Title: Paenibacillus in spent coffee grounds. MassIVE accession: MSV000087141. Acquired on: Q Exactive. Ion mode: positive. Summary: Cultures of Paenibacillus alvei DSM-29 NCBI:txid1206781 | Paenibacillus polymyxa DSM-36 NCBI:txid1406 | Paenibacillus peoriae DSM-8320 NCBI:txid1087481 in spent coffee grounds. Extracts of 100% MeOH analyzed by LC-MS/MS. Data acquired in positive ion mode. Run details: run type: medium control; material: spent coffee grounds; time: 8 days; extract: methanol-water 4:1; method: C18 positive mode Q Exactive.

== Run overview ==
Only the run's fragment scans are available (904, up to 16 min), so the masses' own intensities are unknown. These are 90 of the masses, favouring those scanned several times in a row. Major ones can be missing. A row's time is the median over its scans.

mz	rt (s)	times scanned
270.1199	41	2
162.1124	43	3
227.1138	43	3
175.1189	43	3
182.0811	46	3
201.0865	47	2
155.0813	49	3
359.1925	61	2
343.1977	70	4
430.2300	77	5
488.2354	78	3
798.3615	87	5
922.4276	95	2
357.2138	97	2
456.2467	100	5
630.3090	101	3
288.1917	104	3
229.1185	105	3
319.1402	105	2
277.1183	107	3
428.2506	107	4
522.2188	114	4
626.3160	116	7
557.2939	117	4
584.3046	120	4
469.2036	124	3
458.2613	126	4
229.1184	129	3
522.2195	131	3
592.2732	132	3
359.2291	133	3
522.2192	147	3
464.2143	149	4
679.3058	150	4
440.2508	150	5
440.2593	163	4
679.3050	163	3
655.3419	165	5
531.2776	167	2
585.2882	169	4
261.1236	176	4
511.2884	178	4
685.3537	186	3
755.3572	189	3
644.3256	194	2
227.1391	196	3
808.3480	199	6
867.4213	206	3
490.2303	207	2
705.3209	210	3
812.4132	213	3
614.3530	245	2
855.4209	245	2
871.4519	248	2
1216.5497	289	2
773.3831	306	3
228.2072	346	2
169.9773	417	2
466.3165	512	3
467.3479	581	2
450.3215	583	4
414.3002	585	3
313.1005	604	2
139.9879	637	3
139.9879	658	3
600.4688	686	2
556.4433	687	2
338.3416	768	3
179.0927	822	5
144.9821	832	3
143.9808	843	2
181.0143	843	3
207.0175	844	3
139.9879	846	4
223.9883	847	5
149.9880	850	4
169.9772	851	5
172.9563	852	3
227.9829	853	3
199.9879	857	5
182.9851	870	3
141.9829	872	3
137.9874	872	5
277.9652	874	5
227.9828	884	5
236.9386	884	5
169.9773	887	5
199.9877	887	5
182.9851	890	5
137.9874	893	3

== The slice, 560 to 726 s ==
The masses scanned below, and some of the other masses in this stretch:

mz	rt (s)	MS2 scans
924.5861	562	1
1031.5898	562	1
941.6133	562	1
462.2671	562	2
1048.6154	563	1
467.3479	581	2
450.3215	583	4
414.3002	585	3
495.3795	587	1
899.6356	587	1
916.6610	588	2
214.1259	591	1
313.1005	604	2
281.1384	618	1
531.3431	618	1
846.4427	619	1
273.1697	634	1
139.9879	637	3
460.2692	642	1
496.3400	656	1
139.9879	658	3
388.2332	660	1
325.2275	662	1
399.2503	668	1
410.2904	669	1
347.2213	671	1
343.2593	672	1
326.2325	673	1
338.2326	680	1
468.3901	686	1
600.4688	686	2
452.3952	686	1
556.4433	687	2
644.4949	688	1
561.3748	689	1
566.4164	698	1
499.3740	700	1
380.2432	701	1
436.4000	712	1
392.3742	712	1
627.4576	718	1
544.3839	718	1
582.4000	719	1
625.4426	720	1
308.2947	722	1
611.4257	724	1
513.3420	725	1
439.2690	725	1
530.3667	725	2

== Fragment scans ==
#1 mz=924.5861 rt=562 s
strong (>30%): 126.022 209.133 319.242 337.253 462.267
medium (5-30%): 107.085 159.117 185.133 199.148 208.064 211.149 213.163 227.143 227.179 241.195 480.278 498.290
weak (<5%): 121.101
Low-mass fragments fit 159.117 C12H15+, 107.085 C8H11+.

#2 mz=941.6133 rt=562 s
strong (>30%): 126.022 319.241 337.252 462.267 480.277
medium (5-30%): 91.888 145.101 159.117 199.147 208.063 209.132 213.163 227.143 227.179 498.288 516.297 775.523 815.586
Low-mass fragments fit 159.117 C12H15+, 145.101 C11H13+.

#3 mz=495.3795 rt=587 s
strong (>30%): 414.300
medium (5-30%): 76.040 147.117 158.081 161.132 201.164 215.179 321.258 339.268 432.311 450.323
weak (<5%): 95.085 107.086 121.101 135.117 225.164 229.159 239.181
Ion C28H51N2O5+, likely [M+NH4]+ of C28H47NO5; structure open. Likely class: Steroids and steroid derivatives.
Ranked candidates for C28H47NO5 [M+NH4]+:
- 0.06 CCOC(=O)CNC(=O)CCC(C)C1CCC2C3CCC4CC(O)CCC4(C)C3CC(O)C12C
- 0.06 CCOC(=O)CNC(=O)CCC(C)C1CCC2C3C(O)CC4CC(O)CCC4(C)C3CCC12C
- 0.03 CCOC1CCC2(C)C(C1)CC(O)C1C2CCC2(C)C(C(C)CCC(=O)NCC(=O)O)CCC12 (in silico)
- 0.85 something else
Peak assignments:
- 450.323 C26H44NO5+ loss of C2H7N
- 432.311 C26H42NO4+
- 414.300 C26H40NO3+
- 229.159 C16H21O+
- 225.164 C17H21+
- 215.179 C16H23+
- 201.164 C15H21+
- 161.132 C12H17+
- 158.081 C7H12NO3+
- 147.117 C11H15+
- 135.117 C10H15+
- 107.086 C8H11+
- 76.040 C2H6NO2+

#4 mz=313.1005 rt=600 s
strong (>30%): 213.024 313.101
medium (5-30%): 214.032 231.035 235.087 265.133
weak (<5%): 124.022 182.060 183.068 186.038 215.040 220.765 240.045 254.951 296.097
Candidate ion formulas, none certain: C17H17N2O2S+, score 0.89. Top candidate: [M+H]+ of C17H16N2O2S. If C17H17N2O2S+: fragment formulas: 265.133 C17H17N2O+, 235.087 C15H11N2O+, 214.032 C12H8NOS+, 186.038 C11H8NS+, 182.060 C12H8NO+, 124.022 C6H6NS+.

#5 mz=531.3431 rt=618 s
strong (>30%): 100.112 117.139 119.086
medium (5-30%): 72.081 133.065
Candidate ion formulas, none certain: C30H47N2O6+, score 0.78. If C30H47N2O6+: fragments: 133.065 C9H9O+, 119.086 C9H11+, 117.139 C6H17N2+, 100.112 C6H14N+, 72.081 C4H10N+.

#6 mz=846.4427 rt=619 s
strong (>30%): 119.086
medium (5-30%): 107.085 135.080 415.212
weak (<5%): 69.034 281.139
Low-mass fragments fit 135.080 C9H11O+, 119.086 C9H11+, 107.085 C8H11+.

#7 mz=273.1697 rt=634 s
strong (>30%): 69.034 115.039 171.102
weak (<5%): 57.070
[M+H]+ of C14H24O5; best candidate, uncertain: dibutyl oxolane-2,5-dicarboxylate, CCCCOC(=O)C1CCC(C(=O)OCCCC)O1.
Ranked candidates for C14H24O5 [M+H]+:
- 0.55 dibutyl oxolane-2,5-dicarboxylate, CCCCOC(=O)C1CCC(C(=O)OCCCC)O1
- 0.06 bis(2-methylpropyl) oxolane-2,5-dicarboxylate, CC(C)COC(=O)C1CCC(C(=O)OCC(C)C)O1
- 0.39 something else
Peak assignments:
- 171.102 C9H15O3+ loss of C5H10O2
- 115.039 C5H7O3+ loss of C9H18O2
- 69.034 C4H5O+
- 57.070 C4H9+

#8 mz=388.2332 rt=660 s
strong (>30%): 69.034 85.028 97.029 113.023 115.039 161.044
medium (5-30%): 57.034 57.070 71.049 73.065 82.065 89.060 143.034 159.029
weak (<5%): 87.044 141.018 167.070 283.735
The ion is best explained as C19H34NO7+.
Peak assignments:
- 167.070 C9H11O3+
- 161.044 C6H9O5+
- 159.029 C6H7O5+
- 143.034 C6H7O4+
- 141.018 C6H5O4+
- 115.039 C5H7O3+
- 113.023 C5H5O3+
- 97.029 C5H5O2+
- 89.060 C4H9O2+
- 85.028 C4H5O2+
- 73.065 C4H9O+
- 71.049 C4H7O+
- 69.034 C4H5O+
- 57.070 C4H9+
- 57.034 C3H5O+

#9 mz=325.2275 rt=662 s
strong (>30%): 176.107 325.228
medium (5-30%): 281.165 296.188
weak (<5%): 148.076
Composition C21H29N2O+; not identified further.
Peak assignments:
- 325.228 C21H29N2O+ precursor
- 296.188 C19H24N2O+•
- 281.165 C18H21N2O+ loss of C3H8
- 176.107 C11H14NO+ loss of C10H15N
- 148.076 C9H10NO+ loss of C12H19N

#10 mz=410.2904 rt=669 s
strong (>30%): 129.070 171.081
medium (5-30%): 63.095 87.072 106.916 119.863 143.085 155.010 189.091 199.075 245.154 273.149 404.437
Composition C23H40NO5+; not identified further.
Peak assignments:
- 199.075 C13H11O2+
- 189.091 C12H13O2+
- 171.081 C12H11O+
- 143.085 C11H11+
- 129.070 C10H9+

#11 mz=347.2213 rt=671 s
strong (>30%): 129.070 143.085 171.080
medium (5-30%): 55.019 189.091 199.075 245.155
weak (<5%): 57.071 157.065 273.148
Ion C21H31O4+, likely [M+H]+ of C21H30O4; structure open.
Peak assignments:
- 189.091 C12H13O2+ loss of C9H18O2
- 171.080 C12H11O+ loss of C9H20O3
- 157.065 C11H9O+ loss of C10H22O3
- 143.085 C11H11+
- 129.070 C10H9+
- 55.019 C3H3O+

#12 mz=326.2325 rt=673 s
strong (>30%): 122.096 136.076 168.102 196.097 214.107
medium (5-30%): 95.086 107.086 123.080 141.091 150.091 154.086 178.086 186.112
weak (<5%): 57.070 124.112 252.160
Composition C18H32NO4+; not identified further.
Peak assignments:
- 214.107 C10H16NO4+ loss of C8H16
- 196.097 C10H14NO3+ loss of C8H18O
- 186.112 C9H16NO3+ loss of C9H16O
- 178.086 C10H12NO2+
- 168.102 C9H14NO2+ loss of C9H18O2
- 154.086 C8H12NO2+ loss of C10H20O2
- 150.091 C9H12NO+ loss of C9H20O3
- 141.091 C8H13O2+ loss of C10H19NO2
- 136.076 C8H10NO+ loss of C10H22O3
- 123.080 C8H11O+
- 122.096 C8H12N+
- 107.086 C8H11+
- 95.086 C7H11+
- 57.070 C4H9+

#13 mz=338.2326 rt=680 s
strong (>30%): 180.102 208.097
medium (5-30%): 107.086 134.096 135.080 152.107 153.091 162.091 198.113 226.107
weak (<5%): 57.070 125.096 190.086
Composition C19H32NO4+; not identified further.
Peak assignments:
- 226.107 C11H16NO4+ loss of C8H16
- 208.097 C11H14NO3+ loss of C8H18O
- 198.113 C10H16NO3+ loss of C9H16O
- 180.102 C10H14NO2+ loss of C9H18O2
- 162.091 C10H12NO+ loss of C9H20O3
- 153.091 C9H13O2+ loss of C10H19NO2
- 152.107 C9H14NO+ loss of C10H18O3
- 135.080 C9H11O+
- 134.096 C9H12N+
- 107.086 C8H11+

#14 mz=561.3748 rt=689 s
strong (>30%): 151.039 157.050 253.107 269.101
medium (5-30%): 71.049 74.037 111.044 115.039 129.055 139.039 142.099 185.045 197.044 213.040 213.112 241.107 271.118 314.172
Low-mass fragments fit 157.050 C7H9O4+, 139.039 C7H7O3+, 129.055 C6H9O3+, 115.039 C5H7O3+, 111.044 C6H7O2+, 71.049 C4H7O+.

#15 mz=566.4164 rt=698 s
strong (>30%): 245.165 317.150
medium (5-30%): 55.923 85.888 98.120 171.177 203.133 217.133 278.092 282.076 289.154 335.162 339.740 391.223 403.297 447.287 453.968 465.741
Tentative composition C31H56N3O6+. Much of the strong signal is not assigned to this ion.

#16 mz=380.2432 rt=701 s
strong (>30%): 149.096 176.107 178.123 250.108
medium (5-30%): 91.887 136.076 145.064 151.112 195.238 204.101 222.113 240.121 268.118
Ion C21H34NO5+, likely [M+H]+ of C21H33NO5; structure open.
Peak assignments:
- 268.118 C13H18NO5+ loss of C8H16
- 250.108 C13H16NO4+ loss of C8H18O
- 222.113 C12H16NO3+ loss of C9H18O2
- 178.123 C11H16NO+
- 176.107 C11H14NO+
- 151.112 C10H15O+
- 149.096 C10H13O+
- 136.076 C8H10NO+

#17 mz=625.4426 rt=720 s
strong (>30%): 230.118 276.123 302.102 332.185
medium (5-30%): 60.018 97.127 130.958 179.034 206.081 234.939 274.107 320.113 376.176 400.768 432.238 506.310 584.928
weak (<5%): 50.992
Candidate ion formulas, none certain: C34H61N2O8+, score 0.49.

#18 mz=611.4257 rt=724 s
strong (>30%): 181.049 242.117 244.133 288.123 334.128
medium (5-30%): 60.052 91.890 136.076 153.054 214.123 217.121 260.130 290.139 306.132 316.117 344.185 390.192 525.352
Low-mass fragments fit 153.054 C8H9O3+, 136.076 C8H10NO+. Possible markers: 136.076 (tyrosine immonium).

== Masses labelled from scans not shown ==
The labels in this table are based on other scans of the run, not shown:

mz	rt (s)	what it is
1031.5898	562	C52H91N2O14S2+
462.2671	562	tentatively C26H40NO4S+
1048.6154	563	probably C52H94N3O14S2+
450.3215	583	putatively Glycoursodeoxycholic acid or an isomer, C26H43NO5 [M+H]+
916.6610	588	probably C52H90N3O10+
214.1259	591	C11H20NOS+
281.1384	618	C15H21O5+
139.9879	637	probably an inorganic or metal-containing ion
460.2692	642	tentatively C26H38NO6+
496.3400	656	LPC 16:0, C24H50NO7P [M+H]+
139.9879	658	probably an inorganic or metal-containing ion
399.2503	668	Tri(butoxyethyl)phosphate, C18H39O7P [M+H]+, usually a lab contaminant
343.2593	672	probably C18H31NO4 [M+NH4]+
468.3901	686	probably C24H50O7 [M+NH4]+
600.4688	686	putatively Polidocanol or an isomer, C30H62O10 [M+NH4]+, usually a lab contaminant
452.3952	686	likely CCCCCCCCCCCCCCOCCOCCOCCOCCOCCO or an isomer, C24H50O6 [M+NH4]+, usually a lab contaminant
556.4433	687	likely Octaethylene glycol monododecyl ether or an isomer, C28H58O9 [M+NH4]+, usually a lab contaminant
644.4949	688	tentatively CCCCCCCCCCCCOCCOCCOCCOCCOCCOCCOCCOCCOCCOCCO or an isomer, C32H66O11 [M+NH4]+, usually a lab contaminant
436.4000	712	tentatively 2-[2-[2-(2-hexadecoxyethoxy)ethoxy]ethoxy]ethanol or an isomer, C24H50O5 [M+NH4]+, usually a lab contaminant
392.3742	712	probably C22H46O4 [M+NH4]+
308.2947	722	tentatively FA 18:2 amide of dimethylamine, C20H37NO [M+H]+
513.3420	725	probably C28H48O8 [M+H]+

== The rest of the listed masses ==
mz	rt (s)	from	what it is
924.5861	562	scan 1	not assigned
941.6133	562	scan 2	not assigned
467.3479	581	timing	probably [M+NH4]+ of the molecule that gives 450.3215 (putatively Glycoursodeoxycholic acid or an isomer)
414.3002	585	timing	probably [M+H-2H2O]+ of the molecule that gives 450.3215 (putatively Glycoursodeoxycholic acid or an isomer)
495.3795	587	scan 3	probably C28H47NO5 [M+NH4]+
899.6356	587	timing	probably [2M+H]+ of the molecule that gives 450.3215 (putatively Glycoursodeoxycholic acid or an isomer)
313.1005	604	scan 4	not assigned
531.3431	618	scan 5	not assigned
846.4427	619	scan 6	not assigned
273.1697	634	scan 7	tentatively dibutyl oxolane-2,5-dicarboxylate, C14H24O5 [M+H]+
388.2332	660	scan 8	C19H34NO7+
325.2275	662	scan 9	C21H29N2O+
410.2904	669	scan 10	C23H40NO5+
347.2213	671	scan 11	probably C21H30O4 [M+H]+
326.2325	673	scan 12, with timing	probably [M+H]+ of the molecule that gives 343.2593 (C18H31NO4)
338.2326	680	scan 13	C19H32NO4+
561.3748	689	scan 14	not assigned
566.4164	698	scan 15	tentatively C31H56N3O6+ (the spectrum may be mixed)
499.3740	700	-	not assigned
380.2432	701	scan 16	probably C21H33NO5 [M+H]+
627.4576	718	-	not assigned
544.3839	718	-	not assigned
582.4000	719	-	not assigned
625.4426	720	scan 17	not assigned
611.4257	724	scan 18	not assigned
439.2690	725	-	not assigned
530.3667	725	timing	probably [M+NH4]+ of the molecule that gives 513.3420 (C28H48O8)

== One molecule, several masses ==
- At 583 s, 4 masses probably come from one molecule, putatively Glycoursodeoxycholic acid or an isomer (C26H43NO5): 450.3215 [M+H]+, 467.3479 [M+NH4]+, 414.3002 [M+H-2H2O]+ and 899.6356 [2M+H]+.
- At 672 s, 2 masses probably come from one molecule, C18H31NO4: 343.2593 [M+NH4]+ and 326.2325 [M+H]+.
- At 725 s, 2 masses probably come from one molecule, C28H48O8: 513.3420 [M+H]+ and 530.3667 [M+NH4]+.